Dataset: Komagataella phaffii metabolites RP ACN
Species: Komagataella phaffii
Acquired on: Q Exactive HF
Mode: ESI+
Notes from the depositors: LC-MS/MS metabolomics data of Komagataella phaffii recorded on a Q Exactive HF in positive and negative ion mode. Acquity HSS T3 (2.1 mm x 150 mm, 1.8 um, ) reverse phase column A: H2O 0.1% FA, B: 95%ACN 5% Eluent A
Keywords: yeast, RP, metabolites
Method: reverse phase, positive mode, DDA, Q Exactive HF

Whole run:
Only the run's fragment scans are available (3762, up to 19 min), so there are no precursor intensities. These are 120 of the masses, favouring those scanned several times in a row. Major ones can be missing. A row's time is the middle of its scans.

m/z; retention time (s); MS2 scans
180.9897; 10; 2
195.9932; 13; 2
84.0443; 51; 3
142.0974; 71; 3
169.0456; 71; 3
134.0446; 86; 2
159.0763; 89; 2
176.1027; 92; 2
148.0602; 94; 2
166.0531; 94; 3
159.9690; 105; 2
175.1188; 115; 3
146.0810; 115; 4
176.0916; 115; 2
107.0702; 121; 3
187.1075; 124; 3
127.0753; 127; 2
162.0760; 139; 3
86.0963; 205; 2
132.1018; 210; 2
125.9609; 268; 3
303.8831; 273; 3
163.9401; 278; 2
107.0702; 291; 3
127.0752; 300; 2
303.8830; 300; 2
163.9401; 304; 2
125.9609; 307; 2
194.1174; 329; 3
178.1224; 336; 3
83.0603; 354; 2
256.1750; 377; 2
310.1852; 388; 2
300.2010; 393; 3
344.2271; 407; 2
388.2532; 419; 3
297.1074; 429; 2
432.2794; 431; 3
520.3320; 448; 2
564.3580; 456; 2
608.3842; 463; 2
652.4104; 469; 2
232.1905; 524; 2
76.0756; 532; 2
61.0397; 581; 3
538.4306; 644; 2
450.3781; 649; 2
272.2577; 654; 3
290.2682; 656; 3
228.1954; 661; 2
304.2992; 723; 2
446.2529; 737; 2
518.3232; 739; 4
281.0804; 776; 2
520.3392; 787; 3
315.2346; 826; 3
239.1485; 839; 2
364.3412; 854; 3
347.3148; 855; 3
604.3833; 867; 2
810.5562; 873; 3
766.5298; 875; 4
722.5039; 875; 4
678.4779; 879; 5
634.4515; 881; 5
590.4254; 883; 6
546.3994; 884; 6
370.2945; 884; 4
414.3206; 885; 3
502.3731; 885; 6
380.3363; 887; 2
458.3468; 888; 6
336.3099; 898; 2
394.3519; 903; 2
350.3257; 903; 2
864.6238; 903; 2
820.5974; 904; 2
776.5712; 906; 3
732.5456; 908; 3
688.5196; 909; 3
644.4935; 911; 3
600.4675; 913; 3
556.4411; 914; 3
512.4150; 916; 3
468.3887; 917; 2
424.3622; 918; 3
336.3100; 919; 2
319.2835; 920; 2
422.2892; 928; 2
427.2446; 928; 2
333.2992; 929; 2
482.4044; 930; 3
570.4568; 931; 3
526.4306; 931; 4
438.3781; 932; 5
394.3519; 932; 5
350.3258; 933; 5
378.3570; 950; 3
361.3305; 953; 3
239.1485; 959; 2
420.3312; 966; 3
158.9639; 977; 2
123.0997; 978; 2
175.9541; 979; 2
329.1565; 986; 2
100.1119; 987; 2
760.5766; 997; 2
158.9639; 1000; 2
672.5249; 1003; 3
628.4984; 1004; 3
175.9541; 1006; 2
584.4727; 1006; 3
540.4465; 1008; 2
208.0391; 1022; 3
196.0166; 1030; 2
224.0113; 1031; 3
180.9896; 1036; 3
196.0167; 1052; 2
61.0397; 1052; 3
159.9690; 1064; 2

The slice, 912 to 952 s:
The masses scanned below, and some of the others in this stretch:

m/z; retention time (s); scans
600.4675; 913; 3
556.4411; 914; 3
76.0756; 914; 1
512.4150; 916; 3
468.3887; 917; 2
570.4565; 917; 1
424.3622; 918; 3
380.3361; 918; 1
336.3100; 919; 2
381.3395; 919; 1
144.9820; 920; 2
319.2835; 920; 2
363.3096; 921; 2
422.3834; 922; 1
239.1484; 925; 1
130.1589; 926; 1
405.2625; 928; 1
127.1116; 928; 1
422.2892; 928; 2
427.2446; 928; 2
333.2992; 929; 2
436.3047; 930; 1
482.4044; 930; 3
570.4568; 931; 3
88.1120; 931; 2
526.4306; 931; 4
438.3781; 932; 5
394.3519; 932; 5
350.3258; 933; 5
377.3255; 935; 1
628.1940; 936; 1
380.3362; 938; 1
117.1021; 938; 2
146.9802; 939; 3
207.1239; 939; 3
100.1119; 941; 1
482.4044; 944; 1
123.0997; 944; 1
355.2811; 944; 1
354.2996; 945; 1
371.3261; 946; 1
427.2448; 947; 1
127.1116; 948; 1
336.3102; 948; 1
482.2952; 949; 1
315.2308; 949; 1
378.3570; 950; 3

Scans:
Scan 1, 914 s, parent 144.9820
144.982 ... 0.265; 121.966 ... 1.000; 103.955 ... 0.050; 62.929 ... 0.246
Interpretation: Reads as inorganic or metal-containing ion.

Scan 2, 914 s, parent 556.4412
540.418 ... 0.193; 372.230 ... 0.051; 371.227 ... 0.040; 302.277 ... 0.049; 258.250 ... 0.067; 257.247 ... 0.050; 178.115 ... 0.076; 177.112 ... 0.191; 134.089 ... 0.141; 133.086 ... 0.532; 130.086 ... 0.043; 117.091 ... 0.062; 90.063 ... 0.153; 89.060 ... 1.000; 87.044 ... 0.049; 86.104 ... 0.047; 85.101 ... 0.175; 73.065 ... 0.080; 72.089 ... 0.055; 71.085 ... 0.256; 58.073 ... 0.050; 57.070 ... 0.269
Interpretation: Likely Octaethylene glycol monododecyl ether, CCCCCCCCCCCCOCCOCCOCCOCCOCCOCCOCCOCCO or a close isomer (C28H58O9, [M+NH4]+). Class: Organooxygen compounds.
Peak assignments:
  m/z 57.070 C4H9+
  m/z 71.085 C5H11+
  m/z 73.065 C4H9O+
  m/z 85.101 C6H13+
  m/z 87.044 C4H7O2+
  m/z 89.060 C4H9O2+
  m/z 117.091 C6H13O2+
  m/z 133.086 C6H13O3+
  m/z 177.112 C8H17O4+
  m/z 257.247 C16H33O2+

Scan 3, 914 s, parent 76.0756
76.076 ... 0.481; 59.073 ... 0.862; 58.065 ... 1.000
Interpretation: Likely Trimethylamine N-oxide, C[N+](C)(C)[O-] or a close isomer (C3H9NO, [M+H]+). Class: Organonitrogen compounds.
Peak assignments:
  m/z 58.065 C3H8N+ loss of H2O
  m/z 76.076 C3H10NO+ precursor
Chance of each structure for C3H9NO [M+H]+:
  Trimethylamine N-oxide, C[N+](C)(C)[O-] (0.38)
  none of these (0.62)

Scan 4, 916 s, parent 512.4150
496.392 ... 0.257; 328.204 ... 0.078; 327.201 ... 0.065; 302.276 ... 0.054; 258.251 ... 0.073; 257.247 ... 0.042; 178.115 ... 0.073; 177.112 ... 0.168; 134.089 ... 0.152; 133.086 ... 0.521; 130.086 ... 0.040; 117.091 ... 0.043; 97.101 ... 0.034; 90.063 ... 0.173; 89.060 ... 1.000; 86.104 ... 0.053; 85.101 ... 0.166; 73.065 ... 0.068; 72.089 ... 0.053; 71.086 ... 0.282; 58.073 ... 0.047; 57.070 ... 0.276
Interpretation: [M+NH4]+ of C26H54O8; a weak lead is Dodecylheptaglycol, CCCCCCCCCCCCOCCOCCOCCOCCOCCOCCOCCO or something close to it. Class: Organooxygen compounds.
Peak assignments:
  m/z 57.070 C4H9+
  m/z 71.086 C5H11+
  m/z 73.065 C4H9O+
  m/z 85.101 C6H13+
  m/z 89.060 C4H9O2+
  m/z 117.091 C6H13O2+
  m/z 133.086 C6H13O3+
  m/z 177.112 C8H17O4+
  m/z 257.247 C16H33O2+
  m/z 327.201 C14H31O8+ loss of C12H27N

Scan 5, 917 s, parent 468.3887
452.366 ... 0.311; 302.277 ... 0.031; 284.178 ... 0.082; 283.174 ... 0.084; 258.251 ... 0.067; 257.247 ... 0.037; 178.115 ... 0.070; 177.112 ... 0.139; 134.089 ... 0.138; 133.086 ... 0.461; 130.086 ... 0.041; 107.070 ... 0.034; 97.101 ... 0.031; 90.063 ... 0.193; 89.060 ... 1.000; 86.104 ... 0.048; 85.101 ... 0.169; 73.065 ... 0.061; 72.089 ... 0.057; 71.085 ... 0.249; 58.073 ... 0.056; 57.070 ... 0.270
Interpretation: [M+NH4]+ of C24H50O7; a weak lead is Hexaethylene glycol monododecyl ether, CCCCCCCCCCCCOCCOCCOCCOCCOCCOCCO or something close to it. Class: Organooxygen compounds.
Peak assignments:
  m/z 57.070 C4H9+
  m/z 71.085 C5H11+
  m/z 73.065 C4H9O+
  m/z 85.101 C6H13+
  m/z 283.174 C12H27O7+ loss of C12H27N

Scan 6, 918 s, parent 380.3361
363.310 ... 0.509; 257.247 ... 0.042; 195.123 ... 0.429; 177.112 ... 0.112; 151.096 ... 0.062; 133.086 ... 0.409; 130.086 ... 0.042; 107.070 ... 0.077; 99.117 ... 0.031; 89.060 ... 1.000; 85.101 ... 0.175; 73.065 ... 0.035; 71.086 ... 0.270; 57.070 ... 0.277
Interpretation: Likely 3,6,9,12-Tetraoxatetracosan-1-ol, CCCCCCCCCCCCOCCOCCOCCOCCO or a close isomer (C20H42O5, [M+NH4]+). Class: Organooxygen compounds.
Peak assignments:
  m/z 57.070 C4H9+
  m/z 71.086 C5H11+
  m/z 85.101 C6H13+
  m/z 107.070 C4H11O3+
  m/z 151.096 C6H15O4+
  m/z 195.123 C8H19O5+ loss of C12H27N
  m/z 363.310 C20H43O5+ loss of NH3

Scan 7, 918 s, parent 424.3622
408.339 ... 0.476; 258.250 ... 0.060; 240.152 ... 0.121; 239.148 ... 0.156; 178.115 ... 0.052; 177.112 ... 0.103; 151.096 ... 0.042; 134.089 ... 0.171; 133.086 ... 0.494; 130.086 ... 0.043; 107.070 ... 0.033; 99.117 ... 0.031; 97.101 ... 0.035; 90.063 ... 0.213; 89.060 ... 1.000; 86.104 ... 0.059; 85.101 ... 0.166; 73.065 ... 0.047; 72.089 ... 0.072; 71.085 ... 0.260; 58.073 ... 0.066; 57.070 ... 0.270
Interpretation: [M+NH4]+ of C22H46O6; a weak lead is Laureth-5, CCCCCCCCCCCCOCCOCCOCCOCCOCCO or something close to it. Class: Organooxygen compounds.
Peak assignments:
  m/z 57.070 C4H9+
  m/z 71.085 C5H11+
  m/z 73.065 C4H9O+
  m/z 85.101 C6H13+
  m/z 151.096 C6H15O4+
  m/z 239.148 C10H23O6+ loss of C12H27N

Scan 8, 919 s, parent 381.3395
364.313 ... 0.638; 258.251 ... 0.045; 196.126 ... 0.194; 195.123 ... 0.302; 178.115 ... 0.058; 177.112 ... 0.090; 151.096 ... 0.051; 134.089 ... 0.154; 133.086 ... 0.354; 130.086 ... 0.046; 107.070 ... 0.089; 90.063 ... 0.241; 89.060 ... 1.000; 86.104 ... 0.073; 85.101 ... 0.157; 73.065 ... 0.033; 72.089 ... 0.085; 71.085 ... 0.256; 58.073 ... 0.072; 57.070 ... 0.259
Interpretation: Likely 3,6,9,12-Tetraoxatetracosan-1-ol, CCCCCCCCCCCCOCCOCCOCCOCCO or a close isomer (C20H42O5, [M+NH4]+). Class: Organooxygen compounds. What was isolated is the M+1 isotope of that ion.

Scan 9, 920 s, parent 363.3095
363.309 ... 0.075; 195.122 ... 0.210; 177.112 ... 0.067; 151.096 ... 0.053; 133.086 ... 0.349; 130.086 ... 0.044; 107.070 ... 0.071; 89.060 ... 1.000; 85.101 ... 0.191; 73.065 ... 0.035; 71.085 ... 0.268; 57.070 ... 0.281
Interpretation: Comes out with scan 6, and the two masses fit one molecule, C20H42O5, as [M+NH4]+ there and [M+H]+ here. [M+H]+, C20H42O5, C(CCCCCCCCCC)COCCOCCOCCOCCO, 3,6,9,12-Tetraoxatetracosan-1-ol [level 2] The spectrum does not place double bonds or branches.
Peak assignments:
  m/z 57.070 C4H9+
  m/z 71.085 C5H11+
  m/z 73.065 C4H9O+
  m/z 85.101 C6H13+
  m/z 107.070 C4H11O3+
  m/z 151.096 C6H15O4+
  m/z 195.122 C8H19O5+ loss of C12H24
  m/z 363.309 C20H43O5+ precursor

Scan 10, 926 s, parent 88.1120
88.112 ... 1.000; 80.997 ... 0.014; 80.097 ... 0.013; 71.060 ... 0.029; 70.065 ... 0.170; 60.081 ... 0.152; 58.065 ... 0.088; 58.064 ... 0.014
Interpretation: Likely formula C5H13N ([M+H]+, ion C5H14N+). Class: Organonitrogen compounds.
Peak assignments:
  m/z 58.065 C3H8N+ loss of C2H6
  m/z 60.081 C3H10N+ loss of C2H4
  m/z 88.112 C5H14N+ precursor
Chance of each structure for C5H13N [M+H]+:
  Isoamylamine, CC(C)CCN (0.16)
  Pentylamine, CCCCCN (0.16)
  N-ethylpropan-1-amine, CCCNCC (0.07)
  N-ethylpropan-2-amine, CCNC(C)C (0.07)
  N,N-dimethylpropan-1-amine, CCCN(C)C (0.06)
  none of these (0.48)

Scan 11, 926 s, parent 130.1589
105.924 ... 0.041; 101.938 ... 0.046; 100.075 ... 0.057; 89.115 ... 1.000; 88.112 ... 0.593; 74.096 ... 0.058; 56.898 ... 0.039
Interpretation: Ion formula C8H20N+; adduct and structure open. Some main peaks are unassigned, so the spectrum may be mixed.

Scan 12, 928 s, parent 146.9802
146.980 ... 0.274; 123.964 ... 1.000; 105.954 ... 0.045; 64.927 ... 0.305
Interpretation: Probably not a sample metabolite as such: magnesium adduct ion, MgC2H4N2O2Cl+.

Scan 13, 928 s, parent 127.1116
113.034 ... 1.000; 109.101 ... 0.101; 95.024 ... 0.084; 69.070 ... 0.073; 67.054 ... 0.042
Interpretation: Tentative composition C8H15O+. This spectrum alone may not be enough to confirm it. Some main peaks are unassigned, so the spectrum may be mixed.

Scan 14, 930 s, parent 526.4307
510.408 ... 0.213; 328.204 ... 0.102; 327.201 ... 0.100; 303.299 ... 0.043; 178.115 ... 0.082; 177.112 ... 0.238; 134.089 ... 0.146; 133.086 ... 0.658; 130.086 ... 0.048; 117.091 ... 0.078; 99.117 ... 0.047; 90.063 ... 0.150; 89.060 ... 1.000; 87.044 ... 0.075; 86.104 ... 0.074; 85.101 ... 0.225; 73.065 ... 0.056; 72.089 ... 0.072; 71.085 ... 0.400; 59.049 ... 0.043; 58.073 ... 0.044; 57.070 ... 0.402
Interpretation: [M+NH4]+ of C27H56O8; a weak lead is CCCCCCCCCCCCCOCCOCCOCCOCCOCCOCCOCCO or something close to it. Class: Organooxygen compounds.
Peak assignments:
  m/z 57.070 C4H9+
  m/z 59.049 C3H7O+
  m/z 71.085 C5H11+
  m/z 73.065 C4H9O+
  m/z 85.101 C6H13+
  m/z 87.044 C4H7O2+
  m/z 99.117 C7H15+
  m/z 117.091 C6H13O2+
  m/z 327.201 C14H31O8+ loss of C13H29N

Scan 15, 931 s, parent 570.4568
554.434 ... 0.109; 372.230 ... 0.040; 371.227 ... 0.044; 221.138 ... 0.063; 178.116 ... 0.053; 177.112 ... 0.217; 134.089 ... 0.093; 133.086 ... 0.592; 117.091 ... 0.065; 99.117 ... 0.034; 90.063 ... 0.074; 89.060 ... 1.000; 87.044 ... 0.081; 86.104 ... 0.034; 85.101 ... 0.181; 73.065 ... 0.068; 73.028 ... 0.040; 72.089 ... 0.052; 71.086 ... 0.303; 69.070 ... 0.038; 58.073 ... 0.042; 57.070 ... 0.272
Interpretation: [M+NH4]+ of C29H60O9; a weak lead is CCCCCCCCCCCCCOCCOCCOCCOCCOCCOCCOCCOCCO or something close to it. Class: Organooxygen compounds.
Peak assignments:
  m/z 57.070 C4H9+
  m/z 71.086 C5H11+
  m/z 73.028 C3H5O2+
  m/z 73.065 C4H9O+
  m/z 85.101 C6H13+
  m/z 87.044 C4H7O2+
  m/z 89.060 C4H9O2+
  m/z 117.091 C6H13O2+
  m/z 133.086 C6H13O3+
  m/z 177.112 C8H17O4+
  m/z 221.138 C10H21O5+
  m/z 371.227 C16H35O9+ loss of C13H29N
Chance of each structure for C29H60O9 [M+NH4]+:
  CCCCCCCCCCCCCOCCOCCOCCOCCOCCOCCOCCOCCO (0.41)
  CC(C)CCCCCCCCCCOCCOCCOCCOCCOCCOCCOCCOCCO (0.10)
  none of these (0.49)

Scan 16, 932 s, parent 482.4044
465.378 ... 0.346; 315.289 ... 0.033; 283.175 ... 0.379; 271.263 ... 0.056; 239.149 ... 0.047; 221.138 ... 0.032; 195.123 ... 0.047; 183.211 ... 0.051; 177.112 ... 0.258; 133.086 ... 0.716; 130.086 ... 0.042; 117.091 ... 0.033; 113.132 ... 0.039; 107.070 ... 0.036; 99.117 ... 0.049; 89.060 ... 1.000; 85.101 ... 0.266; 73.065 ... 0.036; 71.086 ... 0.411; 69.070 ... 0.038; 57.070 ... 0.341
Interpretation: Likely formula C25H52O7 ([M+NH4]+, ion C25H56NO7+). Class: Organooxygen compounds.
Peak assignments:
  m/z 57.070 C4H9+
  m/z 71.086 C5H11+
  m/z 85.101 C6H13+
  m/z 99.117 C7H15+
  m/z 183.211 C13H27+
  m/z 195.123 C8H19O5+
  m/z 239.149 C10H23O6+
  m/z 283.175 C12H27O7+ loss of C13H29N
  m/z 465.378 C25H53O7+ loss of NH3
Chance of each structure for C25H52O7 [M+NH4]+:
  CCCCCCCCCCCCCOCCOCCOCCOCCOCCOCCO (0.28)
  CCCCCCCCCCCC(C)OCCOCCOCCOCCOCCOCCO (in silico) (0.06)
  none of these (0.66)

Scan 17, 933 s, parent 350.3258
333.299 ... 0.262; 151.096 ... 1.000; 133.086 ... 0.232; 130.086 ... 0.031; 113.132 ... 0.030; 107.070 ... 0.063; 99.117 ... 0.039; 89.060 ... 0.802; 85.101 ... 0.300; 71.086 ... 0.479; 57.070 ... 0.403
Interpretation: [M+NH4]+ of C19H40O4; a weak lead is 2-[2-(2-tridecoxyethoxy)ethoxy]ethanol, CCCCCCCCCCCCCOCCOCCOCCO or something close to it. Class: Organooxygen compounds.
Peak assignments:
  m/z 57.070 C4H9+
  m/z 71.086 C5H11+
  m/z 85.101 C6H13+
  m/z 107.070 C4H11O3+
  m/z 151.096 C6H15O4+ loss of C13H29N
  m/z 333.299 C19H41O4+ loss of NH3

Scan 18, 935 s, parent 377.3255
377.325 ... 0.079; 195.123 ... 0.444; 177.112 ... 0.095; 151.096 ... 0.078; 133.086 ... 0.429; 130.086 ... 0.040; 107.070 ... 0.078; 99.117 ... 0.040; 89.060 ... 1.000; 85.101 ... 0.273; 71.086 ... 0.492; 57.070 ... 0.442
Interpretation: [M+H]+ of C21H44O5; a weak lead is 2-[2-[2-(2-tridecoxyethoxy)ethoxy]ethoxy]ethanol, CCCCCCCCCCCCCOCCOCCOCCOCCO or something close to it. Class: Organooxygen compounds.
Peak assignments:
  m/z 57.070 C4H9+
  m/z 71.086 C5H11+
  m/z 85.101 C6H13+
  m/z 99.117 C7H15+
  m/z 107.070 C4H11O3+
  m/z 151.096 C6H15O4+
  m/z 195.123 C8H19O5+ loss of C13H26
  m/z 377.325 C21H45O5+ precursor

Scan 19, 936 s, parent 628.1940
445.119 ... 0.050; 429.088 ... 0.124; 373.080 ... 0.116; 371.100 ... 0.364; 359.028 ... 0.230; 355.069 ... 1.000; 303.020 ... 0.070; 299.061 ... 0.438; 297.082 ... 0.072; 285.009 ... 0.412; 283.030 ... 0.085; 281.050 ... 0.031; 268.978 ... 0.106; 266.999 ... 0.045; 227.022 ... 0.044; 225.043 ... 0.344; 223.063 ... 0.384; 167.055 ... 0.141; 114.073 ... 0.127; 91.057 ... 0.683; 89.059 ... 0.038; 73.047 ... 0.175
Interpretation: Reads as siloxane background ion.

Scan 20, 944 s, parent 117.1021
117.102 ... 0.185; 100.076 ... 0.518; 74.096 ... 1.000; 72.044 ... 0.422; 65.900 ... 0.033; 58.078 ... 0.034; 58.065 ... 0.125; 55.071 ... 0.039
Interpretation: Likely 1,1-diethylurea, CCN(CC)C(N)=O (C5H12N2O, [M+H]+). Class: Organic carbonic acids and derivatives.
Peak assignments:
  m/z 58.065 C3H8N+ loss of C2H5NO
  m/z 72.044 C3H6NO+ loss of C2H7N
  m/z 74.096 C4H12N+ loss of HNCO
  m/z 100.076 C5H10NO+ loss of NH3
  m/z 117.102 C5H13N2O+ precursor
Chance of each structure for C5H12N2O [M+H]+:
  1,1-diethylurea, CCN(CC)C(N)=O (0.75)
  none of these (0.25)

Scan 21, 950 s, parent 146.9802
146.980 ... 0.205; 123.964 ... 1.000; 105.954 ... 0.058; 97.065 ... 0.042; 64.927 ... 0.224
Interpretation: Probably not a sample metabolite as such: magnesium adduct ion, MgC2H4N2O2Cl+.

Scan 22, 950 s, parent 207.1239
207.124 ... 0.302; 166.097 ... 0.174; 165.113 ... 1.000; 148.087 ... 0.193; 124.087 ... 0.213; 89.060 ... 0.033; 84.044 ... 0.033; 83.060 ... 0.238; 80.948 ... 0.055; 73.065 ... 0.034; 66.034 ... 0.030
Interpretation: Likely formula C10H14N4O ([M+H]+, ion C10H15N4O+).
Peak assignments:
  m/z 83.060 C4H7N2+ loss of C6H8N2O
  m/z 124.087 C6H10N3+ loss of C4H5NO
  m/z 148.087 C8H10N3+ loss of C2H5NO
  m/z 165.113 C8H13N4+ loss of C2H2O
  m/z 166.097 C8H12N3O+ loss of C2H3N
  m/z 207.124 C10H15N4O+ precursor

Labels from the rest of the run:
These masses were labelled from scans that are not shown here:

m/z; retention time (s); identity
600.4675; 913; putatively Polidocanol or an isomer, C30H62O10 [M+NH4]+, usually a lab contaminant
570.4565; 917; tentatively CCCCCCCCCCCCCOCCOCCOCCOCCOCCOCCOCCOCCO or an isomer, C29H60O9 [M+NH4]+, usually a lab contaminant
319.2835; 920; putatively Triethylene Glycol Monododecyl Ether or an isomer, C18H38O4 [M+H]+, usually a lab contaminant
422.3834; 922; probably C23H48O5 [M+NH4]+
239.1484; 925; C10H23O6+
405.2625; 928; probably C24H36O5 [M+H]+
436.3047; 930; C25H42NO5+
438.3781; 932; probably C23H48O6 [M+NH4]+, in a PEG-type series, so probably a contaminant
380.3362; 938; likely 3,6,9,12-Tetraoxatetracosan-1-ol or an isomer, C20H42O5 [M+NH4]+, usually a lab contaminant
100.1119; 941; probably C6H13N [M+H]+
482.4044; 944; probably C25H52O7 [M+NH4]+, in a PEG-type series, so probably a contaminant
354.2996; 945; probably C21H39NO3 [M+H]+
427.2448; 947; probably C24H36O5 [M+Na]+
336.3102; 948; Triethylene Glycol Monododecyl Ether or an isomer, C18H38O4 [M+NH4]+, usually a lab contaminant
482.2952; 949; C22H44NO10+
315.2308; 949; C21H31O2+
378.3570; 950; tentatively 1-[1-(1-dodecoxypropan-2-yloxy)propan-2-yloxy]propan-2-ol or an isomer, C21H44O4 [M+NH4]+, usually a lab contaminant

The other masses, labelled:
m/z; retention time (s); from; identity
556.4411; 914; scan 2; likely Octaethylene glycol monododecyl ether or an isomer, C28H58O9 [M+NH4]+, usually a lab contaminant
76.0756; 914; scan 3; likely Trimethylamine N-oxide or an isomer, C3H9NO [M+H]+
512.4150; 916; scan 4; tentatively Dodecylheptaglycol or an isomer, C26H54O8 [M+NH4]+, usually a lab contaminant
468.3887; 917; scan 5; tentatively Hexaethylene glycol monododecyl ether or an isomer, C24H50O7 [M+NH4]+, usually a lab contaminant
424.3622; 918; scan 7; tentatively Laureth-5 or an isomer, C22H46O6 [M+NH4]+, usually a lab contaminant
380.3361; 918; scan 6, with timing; probably [M+NH4]+ of the molecule that gives 363.3096 (putatively 3,6,9,12-Tetraoxatetracosan-1-ol or an isomer), usually a lab contaminant
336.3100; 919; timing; probably [M+NH4]+ of the molecule that gives 319.2835 (putatively Triethylene Glycol Monododecyl Ether or an isomer), usually a lab contaminant
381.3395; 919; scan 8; perhaps an isotope peak of C20H46NO5+
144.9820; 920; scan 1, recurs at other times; probably an inorganic or metal-containing ion (perhaps background, or a peak's tail)
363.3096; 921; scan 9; putatively 3,6,9,12-Tetraoxatetracosan-1-ol or an isomer, C20H42O5 [M+H]+, usually a lab contaminant
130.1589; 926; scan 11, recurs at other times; probably C8H20N+ (the spectrum may be mixed) (perhaps background, or a peak's tail)
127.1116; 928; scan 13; tentatively C8H15O+ (the spectrum may be mixed)
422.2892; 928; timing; probably [M+NH4]+ of the molecule that gives 405.2625 (C24H36O5)
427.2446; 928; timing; probably [M+Na]+ of the molecule that gives 405.2625 (C24H36O5)
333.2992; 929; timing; probably [M+H]+ of the molecule that gives 350.3258 (tentatively 2-[2-(2-tridecoxyethoxy)ethoxy]ethanol or an isomer), usually a lab contaminant
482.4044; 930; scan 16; probably C25H52O7 [M+NH4]+, in a PEG-type series, so probably a contaminant
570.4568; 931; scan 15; tentatively CCCCCCCCCCCCCOCCOCCOCCOCCOCCOCCOCCOCCO or an isomer, C29H60O9 [M+NH4]+, usually a lab contaminant
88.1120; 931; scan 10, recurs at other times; probably C5H13N [M+H]+ (perhaps background, or a peak's tail)
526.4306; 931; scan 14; tentatively CCCCCCCCCCCCCOCCOCCOCCOCCOCCOCCOCCO or an isomer, C27H56O8 [M+NH4]+, usually a lab contaminant
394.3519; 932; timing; probably [M+NH4]+ of the molecule that gives 377.3255 (C21H44O5), usually a lab contaminant
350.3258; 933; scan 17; tentatively 2-[2-(2-tridecoxyethoxy)ethoxy]ethanol or an isomer, C19H40O4 [M+NH4]+, usually a lab contaminant
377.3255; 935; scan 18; tentatively 2-[2-[2-(2-tridecoxyethoxy)ethoxy]ethoxy]ethanol or an isomer, C21H44O5 [M+H]+, usually a lab contaminant
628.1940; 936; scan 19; probably a siloxane background ion
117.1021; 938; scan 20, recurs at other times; likely 1,1-diethylurea, C5H12N2O [M+H]+, usually a lab contaminant (perhaps background, or a peak's tail)
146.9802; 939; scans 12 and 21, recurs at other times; probably a magnesium adduct ion (perhaps background, or a peak's tail)
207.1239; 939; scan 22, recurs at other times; probably C10H14N4O [M+H]+ (perhaps background, or a peak's tail)
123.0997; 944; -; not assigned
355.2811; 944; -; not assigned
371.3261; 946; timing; probably [M+NH4]+ of the molecule that gives 354.2996 (C21H39NO3)
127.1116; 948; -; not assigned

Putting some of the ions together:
- At 920 s, 2 masses probably come from one molecule, putatively Triethylene Glycol Monododecyl Ether or an isomer (C18H38O4), usually a lab contaminant: 319.2835 [M+H]+ and 336.3100 [M+NH4]+.
- At 921 s, 2 masses probably come from one molecule, putatively 3,6,9,12-Tetraoxatetracosan-1-ol or an isomer (C20H42O5), usually a lab contaminant: 363.3096 [M+H]+ and 380.3361 [M+NH4]+.
- At 928 s, 3 masses probably come from one molecule, C24H36O5: 405.2625 [M+H]+, 427.2446 [M+Na]+ and 422.2892 [M+NH4]+.
- At 933 s, 2 masses probably come from one molecule, tentatively 2-[2-(2-tridecoxyethoxy)ethoxy]ethanol or an isomer (C19H40O4), usually a lab contaminant: 350.3258 [M+NH4]+ and 333.2992 [M+H]+.
- At 935 s, 2 masses probably come from one molecule, tentatively 2-[2-[2-(2-tridecoxyethoxy)ethoxy]ethoxy]ethanol or an isomer (C21H44O5), usually a lab contaminant: 377.3255 [M+H]+ and 394.3519 [M+NH4]+.
- At 945 s, 2 masses probably come from one molecule, C21H39NO3: 354.2996 [M+H]+ and 371.3261 [M+NH4]+.